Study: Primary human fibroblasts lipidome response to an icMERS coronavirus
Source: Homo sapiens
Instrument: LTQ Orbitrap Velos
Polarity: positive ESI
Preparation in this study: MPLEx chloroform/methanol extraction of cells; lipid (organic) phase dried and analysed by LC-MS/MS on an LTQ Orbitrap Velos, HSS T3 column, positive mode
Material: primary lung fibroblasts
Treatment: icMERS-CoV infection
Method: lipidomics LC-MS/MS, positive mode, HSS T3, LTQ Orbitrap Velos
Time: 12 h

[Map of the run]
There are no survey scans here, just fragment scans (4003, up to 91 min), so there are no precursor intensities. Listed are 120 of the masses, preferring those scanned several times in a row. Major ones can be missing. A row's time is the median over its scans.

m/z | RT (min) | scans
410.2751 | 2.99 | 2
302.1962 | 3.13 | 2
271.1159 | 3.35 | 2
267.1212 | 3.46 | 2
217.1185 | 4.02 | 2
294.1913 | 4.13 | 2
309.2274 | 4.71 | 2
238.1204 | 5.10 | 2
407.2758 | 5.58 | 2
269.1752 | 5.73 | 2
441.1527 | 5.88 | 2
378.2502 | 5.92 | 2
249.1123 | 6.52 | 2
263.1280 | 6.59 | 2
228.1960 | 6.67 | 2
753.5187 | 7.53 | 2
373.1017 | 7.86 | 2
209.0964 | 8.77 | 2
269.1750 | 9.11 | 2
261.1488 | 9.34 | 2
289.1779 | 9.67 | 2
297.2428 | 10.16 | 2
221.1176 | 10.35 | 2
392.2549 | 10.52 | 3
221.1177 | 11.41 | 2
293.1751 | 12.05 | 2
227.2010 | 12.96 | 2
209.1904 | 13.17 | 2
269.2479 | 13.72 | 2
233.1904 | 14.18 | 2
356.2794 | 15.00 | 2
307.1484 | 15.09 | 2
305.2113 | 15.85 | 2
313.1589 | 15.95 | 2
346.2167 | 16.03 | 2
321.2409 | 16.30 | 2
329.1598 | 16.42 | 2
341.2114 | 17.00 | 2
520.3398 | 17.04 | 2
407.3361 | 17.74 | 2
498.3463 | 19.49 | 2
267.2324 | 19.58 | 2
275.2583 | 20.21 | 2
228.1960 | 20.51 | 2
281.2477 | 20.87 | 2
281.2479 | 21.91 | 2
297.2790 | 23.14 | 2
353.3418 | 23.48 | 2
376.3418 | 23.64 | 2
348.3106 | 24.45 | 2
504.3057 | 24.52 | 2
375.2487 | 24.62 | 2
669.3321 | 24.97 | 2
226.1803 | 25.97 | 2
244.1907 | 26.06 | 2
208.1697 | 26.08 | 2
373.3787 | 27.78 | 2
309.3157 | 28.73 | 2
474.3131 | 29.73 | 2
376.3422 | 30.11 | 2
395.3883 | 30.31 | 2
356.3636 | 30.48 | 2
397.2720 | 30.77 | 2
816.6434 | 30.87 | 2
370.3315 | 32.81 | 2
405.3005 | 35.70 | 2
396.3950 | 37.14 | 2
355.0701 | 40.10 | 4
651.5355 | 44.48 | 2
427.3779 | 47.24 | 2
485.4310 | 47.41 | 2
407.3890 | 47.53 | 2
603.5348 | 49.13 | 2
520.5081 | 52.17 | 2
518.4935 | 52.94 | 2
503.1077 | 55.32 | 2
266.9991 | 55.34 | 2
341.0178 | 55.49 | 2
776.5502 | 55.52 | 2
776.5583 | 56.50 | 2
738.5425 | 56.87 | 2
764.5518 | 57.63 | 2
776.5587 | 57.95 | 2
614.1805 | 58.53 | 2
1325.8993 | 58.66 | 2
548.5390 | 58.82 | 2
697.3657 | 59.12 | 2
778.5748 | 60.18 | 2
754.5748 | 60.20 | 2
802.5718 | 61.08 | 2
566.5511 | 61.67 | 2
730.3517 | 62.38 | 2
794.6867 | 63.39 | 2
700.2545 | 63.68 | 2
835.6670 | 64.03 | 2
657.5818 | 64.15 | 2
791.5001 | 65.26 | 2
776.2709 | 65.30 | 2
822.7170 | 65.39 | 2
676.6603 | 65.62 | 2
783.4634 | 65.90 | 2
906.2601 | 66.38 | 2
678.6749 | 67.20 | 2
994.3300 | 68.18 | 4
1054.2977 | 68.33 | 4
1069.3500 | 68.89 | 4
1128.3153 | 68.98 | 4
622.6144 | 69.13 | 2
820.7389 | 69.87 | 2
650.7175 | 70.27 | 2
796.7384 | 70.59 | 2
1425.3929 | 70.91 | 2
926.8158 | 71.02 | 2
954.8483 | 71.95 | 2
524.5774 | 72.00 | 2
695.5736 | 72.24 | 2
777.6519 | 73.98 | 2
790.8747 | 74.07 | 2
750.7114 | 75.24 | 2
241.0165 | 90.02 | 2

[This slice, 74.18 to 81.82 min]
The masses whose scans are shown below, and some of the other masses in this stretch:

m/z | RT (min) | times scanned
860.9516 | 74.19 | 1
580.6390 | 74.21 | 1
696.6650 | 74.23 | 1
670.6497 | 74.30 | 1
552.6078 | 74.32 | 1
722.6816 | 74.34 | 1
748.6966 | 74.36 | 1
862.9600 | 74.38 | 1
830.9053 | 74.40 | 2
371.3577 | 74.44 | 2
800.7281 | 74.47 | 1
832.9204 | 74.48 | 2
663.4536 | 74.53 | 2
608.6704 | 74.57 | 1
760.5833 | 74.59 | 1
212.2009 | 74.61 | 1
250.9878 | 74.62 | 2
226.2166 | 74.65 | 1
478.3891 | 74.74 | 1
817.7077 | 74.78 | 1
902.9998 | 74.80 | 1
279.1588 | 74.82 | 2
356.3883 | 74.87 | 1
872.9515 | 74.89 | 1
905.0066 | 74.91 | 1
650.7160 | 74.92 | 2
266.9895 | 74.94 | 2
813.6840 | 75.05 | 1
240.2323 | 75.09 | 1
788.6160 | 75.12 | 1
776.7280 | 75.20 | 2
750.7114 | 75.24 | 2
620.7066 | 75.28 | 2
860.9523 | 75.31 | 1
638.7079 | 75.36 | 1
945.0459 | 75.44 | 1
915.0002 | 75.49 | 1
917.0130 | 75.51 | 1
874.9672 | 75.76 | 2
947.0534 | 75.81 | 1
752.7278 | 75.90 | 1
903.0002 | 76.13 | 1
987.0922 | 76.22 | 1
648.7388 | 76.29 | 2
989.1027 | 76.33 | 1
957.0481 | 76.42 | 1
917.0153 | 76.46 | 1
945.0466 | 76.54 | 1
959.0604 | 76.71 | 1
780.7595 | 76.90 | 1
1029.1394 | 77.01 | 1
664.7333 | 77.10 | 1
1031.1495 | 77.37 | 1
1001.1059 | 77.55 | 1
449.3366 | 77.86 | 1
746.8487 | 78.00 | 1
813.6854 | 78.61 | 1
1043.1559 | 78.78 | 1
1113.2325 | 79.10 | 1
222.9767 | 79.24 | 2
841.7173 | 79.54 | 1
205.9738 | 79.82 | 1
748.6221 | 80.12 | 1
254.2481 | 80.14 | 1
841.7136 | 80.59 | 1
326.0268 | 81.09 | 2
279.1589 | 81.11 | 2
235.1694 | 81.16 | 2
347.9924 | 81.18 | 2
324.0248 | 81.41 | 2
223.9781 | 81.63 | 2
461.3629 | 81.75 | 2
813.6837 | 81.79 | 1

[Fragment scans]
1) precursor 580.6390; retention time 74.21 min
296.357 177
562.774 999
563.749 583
Reads as inorganic or metal-containing ion. A better scan would help confirm this.

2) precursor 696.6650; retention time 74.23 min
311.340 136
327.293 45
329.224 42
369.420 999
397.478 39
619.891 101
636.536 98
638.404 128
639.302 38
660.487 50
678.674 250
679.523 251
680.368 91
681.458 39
Ion formula probably C47H86NO2+. A better scan would help confirm this. Some main peaks are unassigned, so the spectrum may be mixed.

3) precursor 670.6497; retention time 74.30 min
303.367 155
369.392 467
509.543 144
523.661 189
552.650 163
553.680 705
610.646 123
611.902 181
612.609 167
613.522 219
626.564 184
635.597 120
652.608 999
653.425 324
Ion formula probably C45H84NO2+. A better scan would help confirm this. Some main peaks are unassigned, so the spectrum may be mixed.

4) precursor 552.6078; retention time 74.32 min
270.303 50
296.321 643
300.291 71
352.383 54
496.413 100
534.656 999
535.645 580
Ion formula probably C37H78NO+. A better scan would help confirm this.

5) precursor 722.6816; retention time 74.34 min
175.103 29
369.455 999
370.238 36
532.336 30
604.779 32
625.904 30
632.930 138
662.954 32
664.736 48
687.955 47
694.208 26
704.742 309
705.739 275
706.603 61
Ion formula probably C49H88NO2+. A better scan would help confirm this. Some main peaks are unassigned, so the spectrum may be mixed.

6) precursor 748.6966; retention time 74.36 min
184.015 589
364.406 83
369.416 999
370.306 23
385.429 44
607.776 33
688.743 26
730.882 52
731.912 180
Ion formula probably C51H90NO2+. A better scan would help confirm this. Some main peaks are unassigned, so the spectrum may be mixed.

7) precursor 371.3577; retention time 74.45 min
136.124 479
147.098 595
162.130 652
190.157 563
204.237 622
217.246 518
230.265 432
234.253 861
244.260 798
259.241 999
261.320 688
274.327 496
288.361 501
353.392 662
Ion formula probably C27H45+. What was isolated is the M+2 isotope of that ion.

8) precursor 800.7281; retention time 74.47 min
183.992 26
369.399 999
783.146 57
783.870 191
Ion formula probably C55H94NO2+. A better scan would help confirm this.

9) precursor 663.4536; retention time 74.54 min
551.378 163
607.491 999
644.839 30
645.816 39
Ion formula C42H64O4P+; adduct and structure open. A better scan would help confirm this. Some main peaks are unassigned, so the spectrum may be mixed.

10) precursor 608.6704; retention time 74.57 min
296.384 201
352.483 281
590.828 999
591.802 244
Ion formula probably C41H86NO+. A better scan would help confirm this.

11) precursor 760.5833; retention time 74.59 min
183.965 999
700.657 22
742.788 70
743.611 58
Ion formula C42H83NO8P+; adduct and structure open. A better scan would help confirm this.

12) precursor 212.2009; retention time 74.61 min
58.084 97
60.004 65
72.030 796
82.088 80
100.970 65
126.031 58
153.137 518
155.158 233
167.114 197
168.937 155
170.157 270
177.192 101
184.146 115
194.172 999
Ion formula probably C13H26NO+. Some main peaks are unassigned, so the spectrum may be mixed.

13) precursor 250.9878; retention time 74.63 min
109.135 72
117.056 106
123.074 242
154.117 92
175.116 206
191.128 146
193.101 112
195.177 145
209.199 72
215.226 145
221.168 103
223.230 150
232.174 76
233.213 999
Reads as inorganic or metal-containing ion. A better scan would help confirm this.

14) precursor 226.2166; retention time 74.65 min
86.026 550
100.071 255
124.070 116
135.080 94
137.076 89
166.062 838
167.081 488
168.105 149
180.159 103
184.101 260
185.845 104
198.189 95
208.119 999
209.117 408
Ion formula probably C14H28NO+. This ion alone may not settle the call. Some main peaks are unassigned, so the spectrum may be mixed.

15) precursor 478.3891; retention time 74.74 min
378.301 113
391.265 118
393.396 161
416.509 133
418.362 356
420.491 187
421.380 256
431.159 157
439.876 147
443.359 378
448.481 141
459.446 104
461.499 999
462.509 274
Ion formula probably C29H52NO4+. Some main peaks are unassigned, so the spectrum may be mixed.

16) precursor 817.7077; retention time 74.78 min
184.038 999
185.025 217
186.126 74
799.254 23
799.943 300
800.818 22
Tentatively the lipid SM 42:1;O2 (C47H95N2O6P, [M+H]+). What was isolated is the M+2 isotope of that ion.

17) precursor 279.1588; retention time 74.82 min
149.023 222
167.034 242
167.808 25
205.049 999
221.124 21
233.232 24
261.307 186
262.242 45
C16H23O4+; most likely C16H22O4 as [M+H]+. No structure assigned. Some main peaks are unassigned, so the spectrum may be mixed.

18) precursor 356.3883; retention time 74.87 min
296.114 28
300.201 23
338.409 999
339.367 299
Ion formula C23H50NO+; adduct and structure open. A better scan would help confirm this. Some main peaks are unassigned, so the spectrum may be mixed.

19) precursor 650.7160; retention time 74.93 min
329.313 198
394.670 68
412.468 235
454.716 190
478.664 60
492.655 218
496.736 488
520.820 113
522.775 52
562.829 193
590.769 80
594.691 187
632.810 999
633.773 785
Reads as inorganic or metal-containing ion.

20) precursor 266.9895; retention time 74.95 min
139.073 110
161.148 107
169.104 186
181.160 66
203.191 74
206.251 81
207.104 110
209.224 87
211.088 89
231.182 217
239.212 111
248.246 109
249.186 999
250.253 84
Reads as inorganic or metal-containing ion. A better scan would help confirm this.

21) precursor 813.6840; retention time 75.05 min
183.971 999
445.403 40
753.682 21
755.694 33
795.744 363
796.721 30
Ion formula probably C47H94N2O6P+. A better scan would help confirm this. Some main peaks are unassigned, so the spectrum may be mixed.

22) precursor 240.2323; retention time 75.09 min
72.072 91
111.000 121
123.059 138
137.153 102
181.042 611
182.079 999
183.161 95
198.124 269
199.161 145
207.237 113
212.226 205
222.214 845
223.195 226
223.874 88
Ion formula probably C15H30NO+. Some main peaks are unassigned, so the spectrum may be mixed.

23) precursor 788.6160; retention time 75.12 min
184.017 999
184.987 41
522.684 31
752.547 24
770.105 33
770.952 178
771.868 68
Ion formula probably C44H87NO8P+. A better scan would help confirm this.

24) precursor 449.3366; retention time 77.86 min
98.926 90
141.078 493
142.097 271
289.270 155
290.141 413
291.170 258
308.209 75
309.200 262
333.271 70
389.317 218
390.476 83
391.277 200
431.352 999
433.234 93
Neutral losses: C2H4O2 to 389.317. By mass alone: 142.097 C6H12N3O+.

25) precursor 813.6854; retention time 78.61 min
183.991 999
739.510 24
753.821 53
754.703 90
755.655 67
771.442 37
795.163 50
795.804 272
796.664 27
Ion formula probably C47H94N2O6P+. A better scan would help confirm this.

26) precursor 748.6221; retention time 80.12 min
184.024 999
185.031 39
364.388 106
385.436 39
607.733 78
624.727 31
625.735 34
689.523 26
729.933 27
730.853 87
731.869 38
Ion formula probably C42H87NO7P+.

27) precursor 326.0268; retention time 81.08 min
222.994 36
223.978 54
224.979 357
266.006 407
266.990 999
Ranked ion formulas (unconfirmed): C14H7F3NO5+, score 0.33. Neutral losses: C2H4O2 to 266.006.

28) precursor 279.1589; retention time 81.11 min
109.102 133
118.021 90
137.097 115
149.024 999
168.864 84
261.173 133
C16H23O4+; most likely C16H22O4 as [M+H]+. No structure assigned. Likely class: Benzene and substituted derivatives. A better scan would help confirm this.
Possible structures for C16H22O4 [M+H]+ (probability): Dibutyl phthalate, CCCCOC(=O)c1ccccc1C(=O)OCCCC, p=0.16 | Octyl hydrogen phthalate, CCCCCCCCOC(=O)c1ccccc1C(=O)O, p=0.04 | Diisobutyl phthalate, CC(C)COC(=O)c1ccccc1C(=O)OCC(C)C, p=0.03 | none of these, p=0.77
Assigned peaks: 149.024: C8H5O3+

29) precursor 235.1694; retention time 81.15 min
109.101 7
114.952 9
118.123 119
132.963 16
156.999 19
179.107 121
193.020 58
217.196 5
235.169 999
Ion formula probably C15H23O2+. The call may need more than this one scan.

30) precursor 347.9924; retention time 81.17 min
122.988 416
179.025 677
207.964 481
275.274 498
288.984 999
Reads as inorganic or metal-containing ion.

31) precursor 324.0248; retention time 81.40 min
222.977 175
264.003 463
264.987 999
Ranked ion formulas (unconfirmed): C8H16KNO8P+, score 0.10. Neutral losses: C2H4O2 to 264.003.

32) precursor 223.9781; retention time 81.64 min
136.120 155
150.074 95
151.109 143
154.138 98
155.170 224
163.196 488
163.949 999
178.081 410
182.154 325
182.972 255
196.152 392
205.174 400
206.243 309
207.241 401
Reads as inorganic or metal-containing ion. A better scan would help confirm this.

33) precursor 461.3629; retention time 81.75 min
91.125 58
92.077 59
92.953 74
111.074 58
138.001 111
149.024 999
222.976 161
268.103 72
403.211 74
C29H49O4+; most likely C29H48O4 as [M+H]+. No structure assigned. Likely class: Benzene and substituted derivatives.
Possible structures for C29H48O4 [M+H]+ (probability): 1-O-decyl 2-O-undecyl benzene-1,2-dicarboxylate, CCCCCCCCCCCOC(=O)c1ccccc1C(=O)OCCCCCCCCCC, p=0.15 | 2-henicosoxycarbonylbenzoic acid, CCCCCCCCCCCCCCCCCCCCCOC(=O)c1ccccc1C(=O)O, p=0.05 | 1-O-octyl 2-O-tridecyl benzene-1,2-dicarboxylate, CCCCCCCCCCCCCOC(=O)c1ccccc1C(=O)OCCCCCCCC, p=0.04 | none of these, p=0.76
Assigned peaks: 149.024: C8H5O3+

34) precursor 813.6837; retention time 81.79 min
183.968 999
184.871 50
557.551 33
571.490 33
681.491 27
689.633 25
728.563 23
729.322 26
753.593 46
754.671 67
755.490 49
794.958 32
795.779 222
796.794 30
Ion formula probably C47H94N2O6P+. A better scan would help confirm this.

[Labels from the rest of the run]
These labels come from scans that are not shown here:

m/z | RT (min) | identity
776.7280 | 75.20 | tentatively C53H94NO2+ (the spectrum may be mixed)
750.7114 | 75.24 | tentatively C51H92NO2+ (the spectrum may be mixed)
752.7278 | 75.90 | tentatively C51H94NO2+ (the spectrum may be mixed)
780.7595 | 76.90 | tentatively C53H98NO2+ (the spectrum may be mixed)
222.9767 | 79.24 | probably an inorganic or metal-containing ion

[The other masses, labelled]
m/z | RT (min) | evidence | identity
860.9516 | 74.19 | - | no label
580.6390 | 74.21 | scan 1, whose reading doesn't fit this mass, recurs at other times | no label (perhaps background, or a peak's tail)
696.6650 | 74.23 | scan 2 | tentatively C47H86NO2+ (the spectrum may be mixed)
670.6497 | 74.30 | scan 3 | tentatively C45H84NO2+ (the spectrum may be mixed)
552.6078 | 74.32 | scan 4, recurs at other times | tentatively C37H78NO+ (perhaps background, or a peak's tail)
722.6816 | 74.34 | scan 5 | tentatively C49H88NO2+ (the spectrum may be mixed)
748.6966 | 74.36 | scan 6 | tentatively C51H90NO2+ (the spectrum may be mixed)
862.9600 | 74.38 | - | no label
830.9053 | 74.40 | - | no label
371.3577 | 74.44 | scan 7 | perhaps an isotope peak of C27H45+
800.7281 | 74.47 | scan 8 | tentatively C55H94NO2+
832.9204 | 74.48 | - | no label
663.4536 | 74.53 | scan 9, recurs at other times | probably C42H64O4P+ (the spectrum may be mixed) (perhaps background, or a peak's tail)
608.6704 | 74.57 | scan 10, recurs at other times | tentatively C41H86NO+ (perhaps background, or a peak's tail)
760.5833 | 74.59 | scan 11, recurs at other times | probably C42H83NO8P+ (perhaps background, or a peak's tail)
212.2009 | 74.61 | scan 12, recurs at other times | tentatively C13H26NO+ (the spectrum may be mixed) (perhaps background, or a peak's tail)
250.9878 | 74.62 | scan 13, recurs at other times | probably an inorganic or metal-containing ion (perhaps background, or a peak's tail)
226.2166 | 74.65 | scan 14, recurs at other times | tentatively C14H28NO+ (the spectrum may be mixed) (perhaps background, or a peak's tail)
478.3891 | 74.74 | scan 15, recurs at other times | tentatively C29H52NO4+ (the spectrum may be mixed) (perhaps background, or a peak's tail)
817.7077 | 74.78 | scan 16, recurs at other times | perhaps an isotope peak of C47H96N2O6P+ (perhaps background, or a peak's tail)
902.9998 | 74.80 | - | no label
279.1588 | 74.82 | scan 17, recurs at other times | probably C16H22O4 [M+H]+ (the spectrum may be mixed) (perhaps background, or a peak's tail)
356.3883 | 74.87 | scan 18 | probably C23H50NO+ (the spectrum may be mixed)
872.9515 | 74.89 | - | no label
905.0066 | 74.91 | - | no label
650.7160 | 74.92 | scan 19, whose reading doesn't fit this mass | no label
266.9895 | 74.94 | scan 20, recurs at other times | probably an inorganic or metal-containing ion (perhaps background, or a peak's tail)
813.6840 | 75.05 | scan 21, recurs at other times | tentatively C47H94N2O6P+ (the spectrum may be mixed) (perhaps background, or a peak's tail)
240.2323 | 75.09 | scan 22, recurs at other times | tentatively C15H30NO+ (the spectrum may be mixed) (perhaps background, or a peak's tail)
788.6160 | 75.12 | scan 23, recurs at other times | tentatively C44H87NO8P+ (perhaps background, or a peak's tail)
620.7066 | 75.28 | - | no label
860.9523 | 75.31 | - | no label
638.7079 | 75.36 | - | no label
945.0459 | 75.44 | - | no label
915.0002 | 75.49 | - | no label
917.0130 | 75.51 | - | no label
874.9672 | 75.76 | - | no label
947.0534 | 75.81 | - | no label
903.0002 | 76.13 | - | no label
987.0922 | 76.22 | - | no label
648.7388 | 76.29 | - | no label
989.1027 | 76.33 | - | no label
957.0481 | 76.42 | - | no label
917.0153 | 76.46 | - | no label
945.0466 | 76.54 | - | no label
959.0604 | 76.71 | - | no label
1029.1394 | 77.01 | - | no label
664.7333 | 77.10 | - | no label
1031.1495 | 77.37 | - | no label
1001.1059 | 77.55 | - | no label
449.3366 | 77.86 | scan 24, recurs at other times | no label (perhaps background, or a peak's tail)
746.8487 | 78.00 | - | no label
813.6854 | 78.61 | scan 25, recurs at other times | tentatively C47H94N2O6P+ (perhaps background, or a peak's tail)
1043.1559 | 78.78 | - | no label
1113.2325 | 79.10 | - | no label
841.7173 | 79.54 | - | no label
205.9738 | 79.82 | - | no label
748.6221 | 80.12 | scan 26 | tentatively C42H87NO7P+
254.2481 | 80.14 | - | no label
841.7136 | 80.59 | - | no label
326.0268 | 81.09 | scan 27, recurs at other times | no label (perhaps background, or a peak's tail)
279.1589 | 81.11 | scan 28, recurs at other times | probably C16H22O4 [M+H]+ (perhaps background, or a peak's tail)
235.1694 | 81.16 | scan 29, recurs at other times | tentatively C15H23O2+ (perhaps background, or a peak's tail)
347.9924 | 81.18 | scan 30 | probably an inorganic or metal-containing ion
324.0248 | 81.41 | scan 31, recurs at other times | no label (perhaps background, or a peak's tail)
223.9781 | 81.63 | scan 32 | probably an inorganic or metal-containing ion
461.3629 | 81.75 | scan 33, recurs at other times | probably C29H48O4 [M+H]+ (perhaps background, or a peak's tail)
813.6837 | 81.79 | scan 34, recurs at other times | tentatively C47H94N2O6P+ (perhaps background, or a peak's tail)